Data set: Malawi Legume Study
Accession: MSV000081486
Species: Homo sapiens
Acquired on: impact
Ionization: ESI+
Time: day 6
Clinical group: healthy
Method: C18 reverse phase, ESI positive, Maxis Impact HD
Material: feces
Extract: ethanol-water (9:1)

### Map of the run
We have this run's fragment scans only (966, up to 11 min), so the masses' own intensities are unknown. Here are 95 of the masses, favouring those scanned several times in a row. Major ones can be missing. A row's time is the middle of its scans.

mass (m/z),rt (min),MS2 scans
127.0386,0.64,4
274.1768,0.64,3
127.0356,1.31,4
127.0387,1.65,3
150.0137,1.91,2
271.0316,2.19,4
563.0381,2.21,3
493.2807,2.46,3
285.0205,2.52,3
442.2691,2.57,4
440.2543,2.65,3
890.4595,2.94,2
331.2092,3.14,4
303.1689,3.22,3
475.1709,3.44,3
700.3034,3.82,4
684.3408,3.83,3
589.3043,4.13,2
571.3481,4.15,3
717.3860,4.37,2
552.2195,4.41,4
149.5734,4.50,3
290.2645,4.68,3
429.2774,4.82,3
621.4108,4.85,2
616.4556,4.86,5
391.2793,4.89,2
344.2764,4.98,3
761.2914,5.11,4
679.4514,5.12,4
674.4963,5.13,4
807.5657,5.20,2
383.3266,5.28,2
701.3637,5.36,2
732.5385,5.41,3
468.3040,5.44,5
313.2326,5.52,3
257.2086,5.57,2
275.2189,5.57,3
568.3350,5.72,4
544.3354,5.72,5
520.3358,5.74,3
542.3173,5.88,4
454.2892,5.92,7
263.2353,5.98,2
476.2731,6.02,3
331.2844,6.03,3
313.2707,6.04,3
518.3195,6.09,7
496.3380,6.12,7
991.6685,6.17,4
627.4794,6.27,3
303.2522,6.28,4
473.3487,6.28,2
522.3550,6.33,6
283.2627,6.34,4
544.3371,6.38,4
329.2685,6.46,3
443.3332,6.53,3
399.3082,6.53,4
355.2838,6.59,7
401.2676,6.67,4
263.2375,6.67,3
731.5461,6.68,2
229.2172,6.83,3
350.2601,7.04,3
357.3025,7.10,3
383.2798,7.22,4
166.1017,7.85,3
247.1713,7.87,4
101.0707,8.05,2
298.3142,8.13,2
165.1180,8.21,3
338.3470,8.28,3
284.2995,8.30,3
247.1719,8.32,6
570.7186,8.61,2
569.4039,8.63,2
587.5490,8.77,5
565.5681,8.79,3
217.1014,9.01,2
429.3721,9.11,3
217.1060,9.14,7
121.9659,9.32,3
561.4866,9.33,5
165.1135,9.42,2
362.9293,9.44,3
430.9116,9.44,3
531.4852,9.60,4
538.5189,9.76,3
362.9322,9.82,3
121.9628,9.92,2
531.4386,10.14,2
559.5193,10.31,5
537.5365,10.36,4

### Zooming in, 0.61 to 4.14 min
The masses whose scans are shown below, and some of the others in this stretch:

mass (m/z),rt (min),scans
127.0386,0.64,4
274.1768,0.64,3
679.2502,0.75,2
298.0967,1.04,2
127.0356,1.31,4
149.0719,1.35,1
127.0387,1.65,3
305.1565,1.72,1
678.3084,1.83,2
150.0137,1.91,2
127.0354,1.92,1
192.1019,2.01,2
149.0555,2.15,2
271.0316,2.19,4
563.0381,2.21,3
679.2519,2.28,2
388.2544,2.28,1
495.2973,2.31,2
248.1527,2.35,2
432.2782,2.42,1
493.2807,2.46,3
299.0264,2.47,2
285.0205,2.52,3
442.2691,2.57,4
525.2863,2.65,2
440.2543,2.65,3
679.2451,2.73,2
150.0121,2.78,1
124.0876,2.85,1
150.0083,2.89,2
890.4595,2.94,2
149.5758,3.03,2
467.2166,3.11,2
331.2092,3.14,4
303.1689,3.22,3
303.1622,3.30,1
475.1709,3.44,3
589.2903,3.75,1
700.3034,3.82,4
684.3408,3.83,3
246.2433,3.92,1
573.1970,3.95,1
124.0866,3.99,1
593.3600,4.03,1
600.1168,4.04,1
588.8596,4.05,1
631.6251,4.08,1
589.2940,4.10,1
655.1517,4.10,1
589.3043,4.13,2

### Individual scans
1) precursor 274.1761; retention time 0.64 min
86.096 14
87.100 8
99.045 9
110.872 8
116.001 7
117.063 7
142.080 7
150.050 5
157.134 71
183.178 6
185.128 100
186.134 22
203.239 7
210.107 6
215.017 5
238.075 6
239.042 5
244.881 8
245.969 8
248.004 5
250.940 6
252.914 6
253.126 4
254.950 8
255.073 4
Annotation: Ion formula probably C12H24N3O4+. (p = 0.52).
Possible structures for C12H23N3O4 [M+H]+ (probability):
- Ala-Leu-Ala, CC(C)CC(NC(=O)C(C)N)C(=O)NC(C)C(=O)O, p=0.34
- Ala-Ile-Ala, CCC(C)C(NC(=O)C(C)N)C(=O)NC(C)C(=O)O, p=0.04
- Leu-Ala-Ala, CC(C)CC(N)C(=O)NC(C)C(=O)NC(C)C(=O)O, p=0.03
- none of these, p=0.59
Peaks:
- 86.096 = C5H12N+ (C7H12N2O4 lost)
- 99.045 = C5H7O2+ (C7H17N3O2 lost)
- 150.050 = C3H8N3O4+ (C9H16 lost)
- 157.134 = C8H17N2O+ (C4H7NO3 lost)
- 185.128 = C9H17N2O2+ (C3H7NO2 lost)

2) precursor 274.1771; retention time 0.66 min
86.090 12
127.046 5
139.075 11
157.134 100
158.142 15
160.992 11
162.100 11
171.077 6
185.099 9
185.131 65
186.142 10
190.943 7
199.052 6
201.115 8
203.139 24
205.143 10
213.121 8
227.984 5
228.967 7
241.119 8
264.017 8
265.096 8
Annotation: C12H24N3O4+; most likely C12H23N3O4 as [M+H]+. No structure assigned. (p = 0.90).
Possible structures for C12H23N3O4 [M+H]+ (probability):
- Ala-Leu-Ala, CC(C)CC(NC(=O)C(C)N)C(=O)NC(C)C(=O)O, p=0.22
- Ala-Ile-Ala, CCC(C)C(NC(=O)C(C)N)C(=O)NC(C)C(=O)O, p=0.06
- none of these, p=0.72
Peaks:
- 139.075 = C8H11O2+ (C4H13N3O2 lost)
- 157.134 = C8H17N2O+ (C4H7NO3 lost)
- 171.077 = C7H11N2O3+ (C5H13NO lost)
- 203.139 = C9H19N2O3+ (C3H5NO lost)
- 205.143 = C10H21O4+ (C2H3N3 lost)

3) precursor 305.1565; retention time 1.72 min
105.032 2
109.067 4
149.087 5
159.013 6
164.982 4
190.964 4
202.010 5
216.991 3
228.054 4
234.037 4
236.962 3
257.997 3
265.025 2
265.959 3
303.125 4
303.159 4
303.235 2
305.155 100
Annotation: Composition C12H26NaO7+; not identified further. This ion alone may not settle the call.

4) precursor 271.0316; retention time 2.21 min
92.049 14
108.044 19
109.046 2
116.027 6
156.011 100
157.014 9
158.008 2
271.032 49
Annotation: sulfamethizole, C9H10N4O2S2, [M+H]+, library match (level 2). SMILES Nc1ccc(S(=O)(=O)Nc2nnc(C)s2)cc1.
Peaks:
- 92.049 = C6H6N+ (C3H5N3O2S2 lost)
- 108.044 = C6H6NO+ (C3H5N3OS2 lost)
- 116.027 = C3H6N3S+ (C6H5NO2S lost)
- 156.011 = C6H6NO2S+ (C3H5N3S lost)
- 271.032 = C9H11N4O2S2+ precursor

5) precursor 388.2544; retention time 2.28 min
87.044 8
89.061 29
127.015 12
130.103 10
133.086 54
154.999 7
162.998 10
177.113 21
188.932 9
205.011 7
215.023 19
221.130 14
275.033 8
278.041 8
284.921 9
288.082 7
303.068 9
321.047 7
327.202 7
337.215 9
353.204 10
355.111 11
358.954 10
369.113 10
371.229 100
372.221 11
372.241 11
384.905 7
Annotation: Likely Octaethylene glycol, OCCOCCOCCOCCOCCOCCOCCOCCO (C16H34O9, [M+NH4]+). (p = 0.85).
Possible structures for C16H34O9 [M+NH4]+ (probability):
- Octaethylene glycol, OCCOCCOCCOCCOCCOCCOCCOCCO, p=0.85
- none of these, p=0.15
Peaks:
- 87.044 = C4H7O2+
- 89.061 = C4H9O2+
- 133.086 = C6H13O3+
- 177.113 = C8H17O4+
- 327.202 = C14H31O8+ (C2H7NO lost)
- 371.229 = C16H35O9+ (NH3 lost)
- 372.221 = C15H34NO9+ (CH4 lost)

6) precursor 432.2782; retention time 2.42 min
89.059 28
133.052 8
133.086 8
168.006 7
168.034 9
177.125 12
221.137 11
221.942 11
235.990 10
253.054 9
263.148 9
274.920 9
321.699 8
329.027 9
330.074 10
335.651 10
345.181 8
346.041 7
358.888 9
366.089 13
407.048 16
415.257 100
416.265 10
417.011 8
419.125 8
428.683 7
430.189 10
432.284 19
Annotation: Tentatively Nonaethylene glycol, OCCOCCOCCOCCOCCOCCOCCOCCOCCO (C18H38O10, [M+NH4]+). This scan alone may not settle the call. (p = 0.58).
Possible structures for C18H38O10 [M+NH4]+ (probability):
- Nonaethylene glycol, OCCOCCOCCOCCOCCOCCOCCOCCOCCO, p=0.58
- none of these, p=0.42
Peaks:
- 89.059 = C4H9O2+
- 133.086 = C6H13O3+
- 415.257 = C18H39O10+ (NH3 lost)
- 432.284 = C18H42NO10+ precursor

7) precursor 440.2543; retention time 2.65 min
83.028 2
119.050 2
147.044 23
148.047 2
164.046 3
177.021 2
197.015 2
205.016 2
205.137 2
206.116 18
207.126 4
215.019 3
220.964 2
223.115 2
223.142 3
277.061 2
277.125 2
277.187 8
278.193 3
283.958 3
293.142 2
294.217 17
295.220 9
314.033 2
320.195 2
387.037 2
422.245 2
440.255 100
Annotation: C25H34N3O4+; most likely C25H33N3O4 as [M+H]+. No structure assigned. (p = 0.91). Class: Cinnamic acids and derivatives.
Possible structures for C25H33N3O4 [M+H]+ (probability):
- NCCCCN(CCCNC(=O)CCc1ccc(O)cc1)C(=O)C=Cc1ccc(O)cc1 (in silico), p=0.13
- O=C(C=Cc1ccc(O)cc1)NCCCCNCCCNC(=O)CCc1ccc(O)cc1 (in silico), p=0.09
- none of these, p=0.78
Peaks:
- 119.050 = C8H7O+
- 147.044 = C9H7O2+
- 164.046 = C7H6N3O2+
- 206.116 = C12H16NO2+
- 223.142 = C12H19N2O2+
- 294.217 = C16H28N3O2+ (C9H6O2 lost)
- 320.195 = C17H26N3O3+ (C8H8O lost)
- 422.245 = C25H32N3O3+ (H2O lost)
- 440.255 = C25H34N3O4+ precursor

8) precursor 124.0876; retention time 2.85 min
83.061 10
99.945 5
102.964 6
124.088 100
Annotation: Ion formula probably C6H10N3+.

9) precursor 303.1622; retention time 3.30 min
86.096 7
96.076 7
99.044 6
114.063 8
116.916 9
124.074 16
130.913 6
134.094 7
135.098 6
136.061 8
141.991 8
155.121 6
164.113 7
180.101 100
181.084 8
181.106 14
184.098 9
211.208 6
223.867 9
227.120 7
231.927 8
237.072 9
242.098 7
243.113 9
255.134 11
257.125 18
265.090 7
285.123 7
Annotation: By mass alone: 86.096 C5H12N+.

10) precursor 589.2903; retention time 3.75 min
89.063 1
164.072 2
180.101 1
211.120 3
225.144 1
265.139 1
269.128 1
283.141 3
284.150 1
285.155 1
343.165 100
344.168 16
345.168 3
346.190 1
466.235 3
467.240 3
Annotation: Ion formula probably C33H39N4O6+. What was isolated is the M+2 isotope of that ion. (p = 0.73)

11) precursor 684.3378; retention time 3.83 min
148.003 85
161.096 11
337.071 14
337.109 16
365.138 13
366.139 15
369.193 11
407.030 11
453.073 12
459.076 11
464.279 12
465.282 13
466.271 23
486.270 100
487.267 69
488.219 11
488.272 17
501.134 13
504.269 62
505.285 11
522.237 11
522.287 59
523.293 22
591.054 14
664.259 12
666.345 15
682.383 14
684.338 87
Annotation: Precursor loses C6H10O5 to 522.287. Ranked ion formulas (unconfirmed): C37H50NO11+ 0.13.

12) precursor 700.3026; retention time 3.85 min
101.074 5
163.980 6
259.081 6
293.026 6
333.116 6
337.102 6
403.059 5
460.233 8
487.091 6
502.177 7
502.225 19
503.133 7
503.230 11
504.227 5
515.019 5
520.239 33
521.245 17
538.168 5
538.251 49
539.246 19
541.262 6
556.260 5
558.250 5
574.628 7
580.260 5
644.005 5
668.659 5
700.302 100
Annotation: Precursor loses C6H10O5 to 538.251, C6H12O6 to 520.239.

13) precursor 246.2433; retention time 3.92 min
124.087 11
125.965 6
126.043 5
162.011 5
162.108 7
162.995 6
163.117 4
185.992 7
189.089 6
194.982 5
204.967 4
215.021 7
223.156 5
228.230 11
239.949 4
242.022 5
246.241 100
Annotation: Ion formula probably C14H32NO2+.

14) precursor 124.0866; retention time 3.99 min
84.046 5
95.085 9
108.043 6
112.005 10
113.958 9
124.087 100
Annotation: Ion formula probably C6H10N3+. This scan alone may not settle the call.

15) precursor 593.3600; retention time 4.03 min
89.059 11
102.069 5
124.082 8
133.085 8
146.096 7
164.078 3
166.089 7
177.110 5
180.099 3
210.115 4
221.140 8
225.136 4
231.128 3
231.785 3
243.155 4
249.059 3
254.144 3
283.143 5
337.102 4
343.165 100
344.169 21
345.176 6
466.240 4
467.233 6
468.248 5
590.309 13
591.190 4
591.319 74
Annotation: By mass alone: 146.096 C10H12N+, 89.059 C4H9O2+.

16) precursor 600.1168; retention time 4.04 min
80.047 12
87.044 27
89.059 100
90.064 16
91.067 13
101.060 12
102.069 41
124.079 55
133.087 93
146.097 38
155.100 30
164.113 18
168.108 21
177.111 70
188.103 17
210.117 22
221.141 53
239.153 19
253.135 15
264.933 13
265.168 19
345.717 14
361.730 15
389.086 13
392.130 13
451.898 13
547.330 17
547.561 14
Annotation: By mass alone: 146.097 C10H12N+, 89.059 C4H9O2+, 87.044 C4H7O2+. Often a marker: 89.059 (polyethylene glycol unit); isomers are possible.

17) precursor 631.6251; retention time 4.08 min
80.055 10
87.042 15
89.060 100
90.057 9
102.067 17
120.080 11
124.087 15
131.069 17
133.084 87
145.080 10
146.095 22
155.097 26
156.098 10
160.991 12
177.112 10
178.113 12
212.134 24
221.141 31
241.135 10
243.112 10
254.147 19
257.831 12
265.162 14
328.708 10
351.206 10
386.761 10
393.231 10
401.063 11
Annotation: By mass alone: 89.060 C4H9O2+. Often a marker: 89.060 (polyethylene glycol unit); isomers are possible.

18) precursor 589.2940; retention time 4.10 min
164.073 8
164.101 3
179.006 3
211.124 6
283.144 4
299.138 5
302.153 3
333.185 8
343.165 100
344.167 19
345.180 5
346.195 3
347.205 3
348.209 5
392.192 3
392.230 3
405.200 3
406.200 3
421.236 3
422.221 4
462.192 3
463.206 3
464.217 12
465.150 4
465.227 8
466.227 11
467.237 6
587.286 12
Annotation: Ion formula probably C33H39N4O6+. What was isolated is the M+2 isotope of that ion. (p = 0.55)

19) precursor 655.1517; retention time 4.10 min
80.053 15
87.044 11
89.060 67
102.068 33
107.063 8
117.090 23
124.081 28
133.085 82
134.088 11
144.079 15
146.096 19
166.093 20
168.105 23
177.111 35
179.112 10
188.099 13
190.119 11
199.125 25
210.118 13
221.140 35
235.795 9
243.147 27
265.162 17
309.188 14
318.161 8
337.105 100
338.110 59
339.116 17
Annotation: By mass alone: 146.096 C10H12N+, 89.060 C4H9O2+, 87.044 C4H7O2+. Often a marker: 89.060 (polyethylene glycol unit); isomers are possible.

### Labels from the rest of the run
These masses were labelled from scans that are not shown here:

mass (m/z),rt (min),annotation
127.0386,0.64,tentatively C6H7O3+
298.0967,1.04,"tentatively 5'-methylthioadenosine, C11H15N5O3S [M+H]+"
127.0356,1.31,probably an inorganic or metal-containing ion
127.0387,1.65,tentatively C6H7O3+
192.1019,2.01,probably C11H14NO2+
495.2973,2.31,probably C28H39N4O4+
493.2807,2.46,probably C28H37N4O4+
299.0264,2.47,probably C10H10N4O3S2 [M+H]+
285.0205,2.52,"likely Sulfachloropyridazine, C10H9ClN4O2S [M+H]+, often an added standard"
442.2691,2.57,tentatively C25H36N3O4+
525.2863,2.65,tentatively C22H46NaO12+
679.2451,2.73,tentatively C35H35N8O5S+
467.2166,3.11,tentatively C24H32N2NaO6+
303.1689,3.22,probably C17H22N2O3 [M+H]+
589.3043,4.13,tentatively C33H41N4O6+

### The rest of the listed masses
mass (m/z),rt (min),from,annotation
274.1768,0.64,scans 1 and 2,probably C12H23N3O4 [M+H]+
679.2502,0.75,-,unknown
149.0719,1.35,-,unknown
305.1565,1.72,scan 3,probably C12H26NaO7+
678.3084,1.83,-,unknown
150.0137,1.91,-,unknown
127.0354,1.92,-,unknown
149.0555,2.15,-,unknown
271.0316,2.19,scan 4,"putatively sulfamethizole, C9H10N4O2S2 [M+H]+, often an added standard"
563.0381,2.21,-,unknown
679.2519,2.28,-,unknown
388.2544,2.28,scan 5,"likely Octaethylene glycol, C16H34O9 [M+NH4]+, usually a lab contaminant"
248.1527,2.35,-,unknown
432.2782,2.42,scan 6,"tentatively Nonaethylene glycol, C18H38O10 [M+NH4]+, usually a lab contaminant"
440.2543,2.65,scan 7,probably C25H33N3O4 [M+H]+
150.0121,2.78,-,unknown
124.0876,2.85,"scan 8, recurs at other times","tentatively C6H10N3+ (perhaps background, or a peak's tail)"
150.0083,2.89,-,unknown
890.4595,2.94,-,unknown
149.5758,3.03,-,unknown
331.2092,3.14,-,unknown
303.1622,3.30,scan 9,unknown
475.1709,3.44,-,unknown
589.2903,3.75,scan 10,perhaps an isotope peak of C33H39N4O6+
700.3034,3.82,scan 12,unknown
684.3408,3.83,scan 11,unknown
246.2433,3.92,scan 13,tentatively C14H32NO2+
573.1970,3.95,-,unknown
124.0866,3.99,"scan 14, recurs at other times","tentatively C6H10N3+ (perhaps background, or a peak's tail)"
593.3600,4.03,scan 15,unknown
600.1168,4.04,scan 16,unknown
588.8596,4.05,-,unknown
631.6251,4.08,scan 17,unknown
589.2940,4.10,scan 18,perhaps an isotope peak of C33H39N4O6+
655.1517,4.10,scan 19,unknown